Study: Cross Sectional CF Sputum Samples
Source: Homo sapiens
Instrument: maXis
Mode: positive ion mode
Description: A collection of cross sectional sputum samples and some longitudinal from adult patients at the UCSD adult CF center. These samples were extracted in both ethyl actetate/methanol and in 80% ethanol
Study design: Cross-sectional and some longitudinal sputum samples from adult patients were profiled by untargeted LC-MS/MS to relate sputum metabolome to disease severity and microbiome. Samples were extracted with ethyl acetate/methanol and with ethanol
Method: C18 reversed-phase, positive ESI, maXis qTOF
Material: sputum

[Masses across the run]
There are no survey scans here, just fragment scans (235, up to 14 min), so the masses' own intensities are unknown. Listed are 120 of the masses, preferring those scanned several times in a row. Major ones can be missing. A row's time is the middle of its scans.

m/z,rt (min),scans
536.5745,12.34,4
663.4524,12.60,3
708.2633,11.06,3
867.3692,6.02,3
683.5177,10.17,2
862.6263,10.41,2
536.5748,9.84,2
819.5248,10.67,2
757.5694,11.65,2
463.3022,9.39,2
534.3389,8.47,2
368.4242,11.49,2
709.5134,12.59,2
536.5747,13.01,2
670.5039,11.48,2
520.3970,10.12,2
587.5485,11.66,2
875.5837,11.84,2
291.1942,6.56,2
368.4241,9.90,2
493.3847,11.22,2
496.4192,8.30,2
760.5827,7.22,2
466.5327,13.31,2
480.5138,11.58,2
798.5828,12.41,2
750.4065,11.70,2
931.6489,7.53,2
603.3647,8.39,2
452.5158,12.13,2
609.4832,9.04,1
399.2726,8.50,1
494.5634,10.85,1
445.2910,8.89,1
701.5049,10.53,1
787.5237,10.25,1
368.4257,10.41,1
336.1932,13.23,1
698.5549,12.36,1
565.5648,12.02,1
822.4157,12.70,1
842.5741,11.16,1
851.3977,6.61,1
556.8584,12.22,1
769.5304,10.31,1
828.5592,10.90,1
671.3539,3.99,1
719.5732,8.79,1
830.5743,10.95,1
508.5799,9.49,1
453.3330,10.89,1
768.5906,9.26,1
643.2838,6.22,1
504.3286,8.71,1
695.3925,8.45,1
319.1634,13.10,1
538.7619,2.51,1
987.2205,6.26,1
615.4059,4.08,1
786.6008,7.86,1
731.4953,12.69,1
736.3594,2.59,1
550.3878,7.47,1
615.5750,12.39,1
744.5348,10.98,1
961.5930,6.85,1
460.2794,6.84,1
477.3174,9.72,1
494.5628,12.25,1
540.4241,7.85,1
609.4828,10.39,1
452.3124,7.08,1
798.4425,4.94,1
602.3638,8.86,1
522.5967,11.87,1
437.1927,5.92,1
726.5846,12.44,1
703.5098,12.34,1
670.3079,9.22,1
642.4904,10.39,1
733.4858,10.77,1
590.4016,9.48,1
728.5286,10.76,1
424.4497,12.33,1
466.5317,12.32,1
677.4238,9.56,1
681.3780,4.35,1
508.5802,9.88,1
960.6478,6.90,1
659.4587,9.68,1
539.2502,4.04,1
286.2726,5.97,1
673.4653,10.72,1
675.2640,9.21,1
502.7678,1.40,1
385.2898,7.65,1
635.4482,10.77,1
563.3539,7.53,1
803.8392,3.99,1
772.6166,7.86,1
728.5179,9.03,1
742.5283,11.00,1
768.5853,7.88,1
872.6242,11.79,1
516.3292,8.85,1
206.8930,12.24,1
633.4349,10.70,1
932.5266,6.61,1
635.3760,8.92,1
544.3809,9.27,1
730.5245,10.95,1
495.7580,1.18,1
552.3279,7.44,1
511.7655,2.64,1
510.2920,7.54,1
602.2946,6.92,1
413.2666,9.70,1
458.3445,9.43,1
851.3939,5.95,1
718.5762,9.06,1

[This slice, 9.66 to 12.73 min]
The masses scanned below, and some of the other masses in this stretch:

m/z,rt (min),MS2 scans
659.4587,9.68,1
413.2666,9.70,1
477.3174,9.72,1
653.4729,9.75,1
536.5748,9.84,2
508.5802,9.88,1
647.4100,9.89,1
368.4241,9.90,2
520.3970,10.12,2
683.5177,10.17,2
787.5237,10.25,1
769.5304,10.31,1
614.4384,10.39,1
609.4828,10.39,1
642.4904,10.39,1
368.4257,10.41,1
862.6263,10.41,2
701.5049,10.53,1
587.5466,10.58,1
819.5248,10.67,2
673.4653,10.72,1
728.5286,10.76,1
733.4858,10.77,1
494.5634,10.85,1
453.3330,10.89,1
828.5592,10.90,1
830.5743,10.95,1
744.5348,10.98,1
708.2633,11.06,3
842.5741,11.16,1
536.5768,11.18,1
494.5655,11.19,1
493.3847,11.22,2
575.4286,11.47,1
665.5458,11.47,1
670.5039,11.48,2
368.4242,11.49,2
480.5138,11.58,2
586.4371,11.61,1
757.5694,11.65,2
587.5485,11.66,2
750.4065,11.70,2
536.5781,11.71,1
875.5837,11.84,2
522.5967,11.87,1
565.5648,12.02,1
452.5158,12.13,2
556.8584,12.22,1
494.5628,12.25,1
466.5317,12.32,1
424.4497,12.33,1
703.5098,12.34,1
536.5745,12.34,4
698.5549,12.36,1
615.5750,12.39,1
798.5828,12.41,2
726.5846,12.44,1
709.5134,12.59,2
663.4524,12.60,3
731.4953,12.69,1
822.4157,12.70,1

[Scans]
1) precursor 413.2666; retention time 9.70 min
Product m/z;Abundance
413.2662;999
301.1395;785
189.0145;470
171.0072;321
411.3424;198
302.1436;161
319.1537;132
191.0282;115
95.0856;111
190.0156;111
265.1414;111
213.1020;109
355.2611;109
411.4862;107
[M+Na]+ of C24H38O4; a weak lead is Diisooctyl phthalate, CC(C)CCCCCOC(=O)c1ccccc1C(=O)OCCCCCC(C)C or something close to it.

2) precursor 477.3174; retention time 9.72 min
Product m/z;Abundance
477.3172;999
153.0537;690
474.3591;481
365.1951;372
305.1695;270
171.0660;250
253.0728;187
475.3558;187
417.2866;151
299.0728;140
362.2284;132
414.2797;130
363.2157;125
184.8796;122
Best ion formula, uncertain: C28H45O6+. The call may need more than this one scan.

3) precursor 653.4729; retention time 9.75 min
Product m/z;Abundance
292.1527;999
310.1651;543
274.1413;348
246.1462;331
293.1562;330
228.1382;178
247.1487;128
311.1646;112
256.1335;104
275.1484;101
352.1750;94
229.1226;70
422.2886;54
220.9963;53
Best ion formula, uncertain: C36H65N2O8+.
Peak formulas, by exact mass: 422.2886 = C24H40NO5+; 352.1750 = C18H26NO6+; 311.1646 = C20H23O3+; 310.1651 = C16H24NO5+; 292.1527 = C16H22NO4+; 275.1484 = C13H23O6+; 256.1335 = C16H18NO2+; 229.1226 = C15H17O2+; 228.1382 = C15H18NO+

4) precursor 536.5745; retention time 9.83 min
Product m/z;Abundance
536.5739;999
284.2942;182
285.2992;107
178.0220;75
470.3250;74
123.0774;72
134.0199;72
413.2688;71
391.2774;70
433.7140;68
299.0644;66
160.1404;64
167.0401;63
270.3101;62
Best ion formula, uncertain: C36H74NO+.

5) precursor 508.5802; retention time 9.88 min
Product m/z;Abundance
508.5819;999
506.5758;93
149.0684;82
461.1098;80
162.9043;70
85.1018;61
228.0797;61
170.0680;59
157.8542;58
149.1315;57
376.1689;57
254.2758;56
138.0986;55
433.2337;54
Best ion formula, uncertain: C35H74N+. A better scan would help confirm this.

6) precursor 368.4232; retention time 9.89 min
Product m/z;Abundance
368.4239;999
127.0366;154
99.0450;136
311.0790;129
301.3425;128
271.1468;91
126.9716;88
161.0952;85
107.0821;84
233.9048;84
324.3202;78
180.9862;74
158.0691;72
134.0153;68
Best ion formula, uncertain: C25H54N+. A better scan would help confirm this.

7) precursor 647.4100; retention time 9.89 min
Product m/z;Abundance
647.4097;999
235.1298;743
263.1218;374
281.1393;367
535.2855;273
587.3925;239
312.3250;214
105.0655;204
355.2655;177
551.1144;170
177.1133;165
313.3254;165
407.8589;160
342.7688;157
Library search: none. No formula scored well. Precursor loses C2H4O2 to 587.3925. Fragments with one fitting formula: 105.0655 C3H9N2O2+.

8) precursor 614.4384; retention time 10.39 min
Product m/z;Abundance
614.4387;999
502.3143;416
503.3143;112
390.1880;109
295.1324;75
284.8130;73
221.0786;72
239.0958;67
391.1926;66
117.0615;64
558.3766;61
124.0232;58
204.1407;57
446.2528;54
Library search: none. No formula scored well. Precursor loses C4H8 to 558.3766.

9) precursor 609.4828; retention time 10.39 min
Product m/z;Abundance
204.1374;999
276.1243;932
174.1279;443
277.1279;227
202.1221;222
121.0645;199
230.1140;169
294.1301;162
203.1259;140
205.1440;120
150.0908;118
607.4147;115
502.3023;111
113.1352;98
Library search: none. No formula scored well. Fragments with one fitting formula: 174.1279 C12H16N+.

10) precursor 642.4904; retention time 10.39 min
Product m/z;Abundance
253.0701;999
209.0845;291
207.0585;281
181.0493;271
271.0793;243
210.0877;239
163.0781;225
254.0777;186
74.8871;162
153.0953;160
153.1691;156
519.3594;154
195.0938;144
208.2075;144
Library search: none. No formula scored well.

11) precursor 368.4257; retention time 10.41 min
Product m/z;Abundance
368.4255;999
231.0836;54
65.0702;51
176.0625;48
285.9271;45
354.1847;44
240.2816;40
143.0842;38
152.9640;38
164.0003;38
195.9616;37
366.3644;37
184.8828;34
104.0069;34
Best ion formula, uncertain: C25H54N+. A better scan would help confirm this.

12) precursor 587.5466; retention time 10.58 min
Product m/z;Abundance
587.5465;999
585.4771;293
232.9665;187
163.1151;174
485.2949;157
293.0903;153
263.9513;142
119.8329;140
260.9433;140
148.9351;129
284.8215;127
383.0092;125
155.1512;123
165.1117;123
Best ion formula, uncertain: C36H72N2NaO2+. This ion alone may not settle the call. Much of the strong signal is not assigned to this ion.

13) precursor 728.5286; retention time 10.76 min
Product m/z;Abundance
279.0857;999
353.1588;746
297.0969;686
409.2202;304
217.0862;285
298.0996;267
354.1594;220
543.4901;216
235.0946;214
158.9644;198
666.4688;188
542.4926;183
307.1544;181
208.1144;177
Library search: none. No formula scored well.

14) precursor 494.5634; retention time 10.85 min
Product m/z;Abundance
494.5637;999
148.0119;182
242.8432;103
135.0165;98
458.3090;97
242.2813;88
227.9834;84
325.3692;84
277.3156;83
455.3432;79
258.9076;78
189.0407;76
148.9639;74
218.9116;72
Best ion formula, uncertain: C34H72N+. A better scan would help confirm this.

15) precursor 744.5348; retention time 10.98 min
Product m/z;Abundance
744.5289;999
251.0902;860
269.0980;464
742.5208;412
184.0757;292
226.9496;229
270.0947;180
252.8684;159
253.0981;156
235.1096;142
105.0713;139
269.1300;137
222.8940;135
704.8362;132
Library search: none. No formula scored well.

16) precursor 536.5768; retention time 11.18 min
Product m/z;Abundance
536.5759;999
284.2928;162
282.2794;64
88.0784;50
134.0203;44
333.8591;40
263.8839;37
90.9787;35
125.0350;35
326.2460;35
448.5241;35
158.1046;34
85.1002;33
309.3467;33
Best ion formula, uncertain: C36H74NO+.

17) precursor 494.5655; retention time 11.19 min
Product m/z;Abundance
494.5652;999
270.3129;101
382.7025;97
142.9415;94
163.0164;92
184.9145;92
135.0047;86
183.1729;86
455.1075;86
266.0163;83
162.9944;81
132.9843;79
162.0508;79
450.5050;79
Best ion formula, uncertain: C34H72N+.

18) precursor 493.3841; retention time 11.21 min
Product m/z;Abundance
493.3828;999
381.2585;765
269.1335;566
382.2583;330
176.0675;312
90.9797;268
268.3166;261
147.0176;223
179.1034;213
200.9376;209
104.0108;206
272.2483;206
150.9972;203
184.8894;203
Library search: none. No formula scored well.

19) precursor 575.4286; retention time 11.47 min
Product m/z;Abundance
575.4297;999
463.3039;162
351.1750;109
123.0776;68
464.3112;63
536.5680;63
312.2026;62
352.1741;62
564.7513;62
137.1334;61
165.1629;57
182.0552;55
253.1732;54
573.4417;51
Best ion formula, uncertain: C33H60NaO6+. A better scan would help confirm this.

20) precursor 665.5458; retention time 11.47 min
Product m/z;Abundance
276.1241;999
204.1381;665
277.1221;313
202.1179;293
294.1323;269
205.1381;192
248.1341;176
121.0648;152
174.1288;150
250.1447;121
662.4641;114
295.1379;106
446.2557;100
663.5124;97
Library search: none. No formula scored well. Fragments with one fitting formula: 174.1288 C12H16N+.

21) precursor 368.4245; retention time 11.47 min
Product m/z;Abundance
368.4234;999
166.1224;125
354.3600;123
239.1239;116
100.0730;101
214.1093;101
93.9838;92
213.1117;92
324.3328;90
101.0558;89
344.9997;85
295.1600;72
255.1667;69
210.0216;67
Best ion formula, uncertain: C25H54N+. A better scan would help confirm this.

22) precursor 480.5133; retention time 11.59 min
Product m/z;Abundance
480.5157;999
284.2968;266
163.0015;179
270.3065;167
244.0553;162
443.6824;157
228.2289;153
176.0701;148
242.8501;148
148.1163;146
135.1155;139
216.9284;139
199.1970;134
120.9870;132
Best ion formula, uncertain: C32H66NO+. Much of the strong signal is not assigned to this ion.

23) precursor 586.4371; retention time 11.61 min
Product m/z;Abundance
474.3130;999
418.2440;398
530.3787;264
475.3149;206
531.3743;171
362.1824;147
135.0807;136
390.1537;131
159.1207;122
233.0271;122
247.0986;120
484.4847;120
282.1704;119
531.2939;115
Best ion formula, uncertain: C38H56N3O2+. Much of the strong signal is not assigned to this ion.

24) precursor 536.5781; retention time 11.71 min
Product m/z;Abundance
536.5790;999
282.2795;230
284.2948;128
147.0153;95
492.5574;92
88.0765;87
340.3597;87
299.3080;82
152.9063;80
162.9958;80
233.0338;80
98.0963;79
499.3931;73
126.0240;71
Best ion formula, uncertain: C36H74NO+. A better scan would help confirm this.

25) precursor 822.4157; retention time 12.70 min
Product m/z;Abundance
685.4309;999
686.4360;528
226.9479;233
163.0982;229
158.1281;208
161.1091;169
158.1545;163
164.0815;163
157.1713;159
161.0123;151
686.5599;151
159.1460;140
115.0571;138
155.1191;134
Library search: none. No formula scored well. Fragments with one fitting formula: 158.1545 C9H20NO+, 158.1281 C7H16N3O+.

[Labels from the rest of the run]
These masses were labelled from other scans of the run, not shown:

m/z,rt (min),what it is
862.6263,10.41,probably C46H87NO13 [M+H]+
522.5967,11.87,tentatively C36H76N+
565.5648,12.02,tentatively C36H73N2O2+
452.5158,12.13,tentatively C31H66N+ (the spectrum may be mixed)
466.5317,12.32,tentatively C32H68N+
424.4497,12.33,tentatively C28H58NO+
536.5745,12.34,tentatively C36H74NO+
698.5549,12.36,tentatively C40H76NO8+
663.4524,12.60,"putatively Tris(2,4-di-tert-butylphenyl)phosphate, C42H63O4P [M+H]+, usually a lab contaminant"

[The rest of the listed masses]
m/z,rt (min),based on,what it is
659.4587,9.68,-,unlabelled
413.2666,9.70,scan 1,"tentatively Diisooctyl phthalate or an isomer, C24H38O4 [M+Na]+, usually a lab contaminant"
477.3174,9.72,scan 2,tentatively C28H45O6+
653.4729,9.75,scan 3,tentatively C36H65N2O8+
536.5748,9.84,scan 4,tentatively C36H74NO+
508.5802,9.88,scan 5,tentatively C35H74N+
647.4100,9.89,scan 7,unlabelled
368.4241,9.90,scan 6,tentatively C25H54N+
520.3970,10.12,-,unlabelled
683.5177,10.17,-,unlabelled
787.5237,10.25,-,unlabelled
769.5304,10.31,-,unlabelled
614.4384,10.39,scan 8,unlabelled
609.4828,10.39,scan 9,unlabelled
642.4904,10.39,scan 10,unlabelled
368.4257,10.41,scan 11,tentatively C25H54N+
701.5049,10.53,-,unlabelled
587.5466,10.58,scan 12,tentatively C36H72N2NaO2+ (the spectrum may be mixed)
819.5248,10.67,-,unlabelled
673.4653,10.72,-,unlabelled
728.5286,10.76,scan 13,unlabelled
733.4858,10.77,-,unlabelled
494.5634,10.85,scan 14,tentatively C34H72N+
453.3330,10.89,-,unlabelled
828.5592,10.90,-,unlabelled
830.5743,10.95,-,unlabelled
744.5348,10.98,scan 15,unlabelled
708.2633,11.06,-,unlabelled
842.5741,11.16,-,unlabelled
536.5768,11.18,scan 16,tentatively C36H74NO+
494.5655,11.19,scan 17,tentatively C34H72N+
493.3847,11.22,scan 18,unlabelled
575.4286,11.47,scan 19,tentatively C33H60NaO6+
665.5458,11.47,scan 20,unlabelled
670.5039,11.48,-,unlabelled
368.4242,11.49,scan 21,tentatively C25H54N+
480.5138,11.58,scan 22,tentatively C32H66NO+ (the spectrum may be mixed)
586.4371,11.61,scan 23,tentatively C38H56N3O2+ (the spectrum may be mixed)
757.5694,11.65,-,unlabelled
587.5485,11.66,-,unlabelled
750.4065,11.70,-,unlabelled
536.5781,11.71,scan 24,tentatively C36H74NO+
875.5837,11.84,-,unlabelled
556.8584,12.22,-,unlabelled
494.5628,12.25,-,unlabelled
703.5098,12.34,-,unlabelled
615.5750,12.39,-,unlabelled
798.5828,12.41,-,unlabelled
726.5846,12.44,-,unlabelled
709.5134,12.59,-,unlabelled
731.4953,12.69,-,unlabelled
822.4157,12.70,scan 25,unlabelled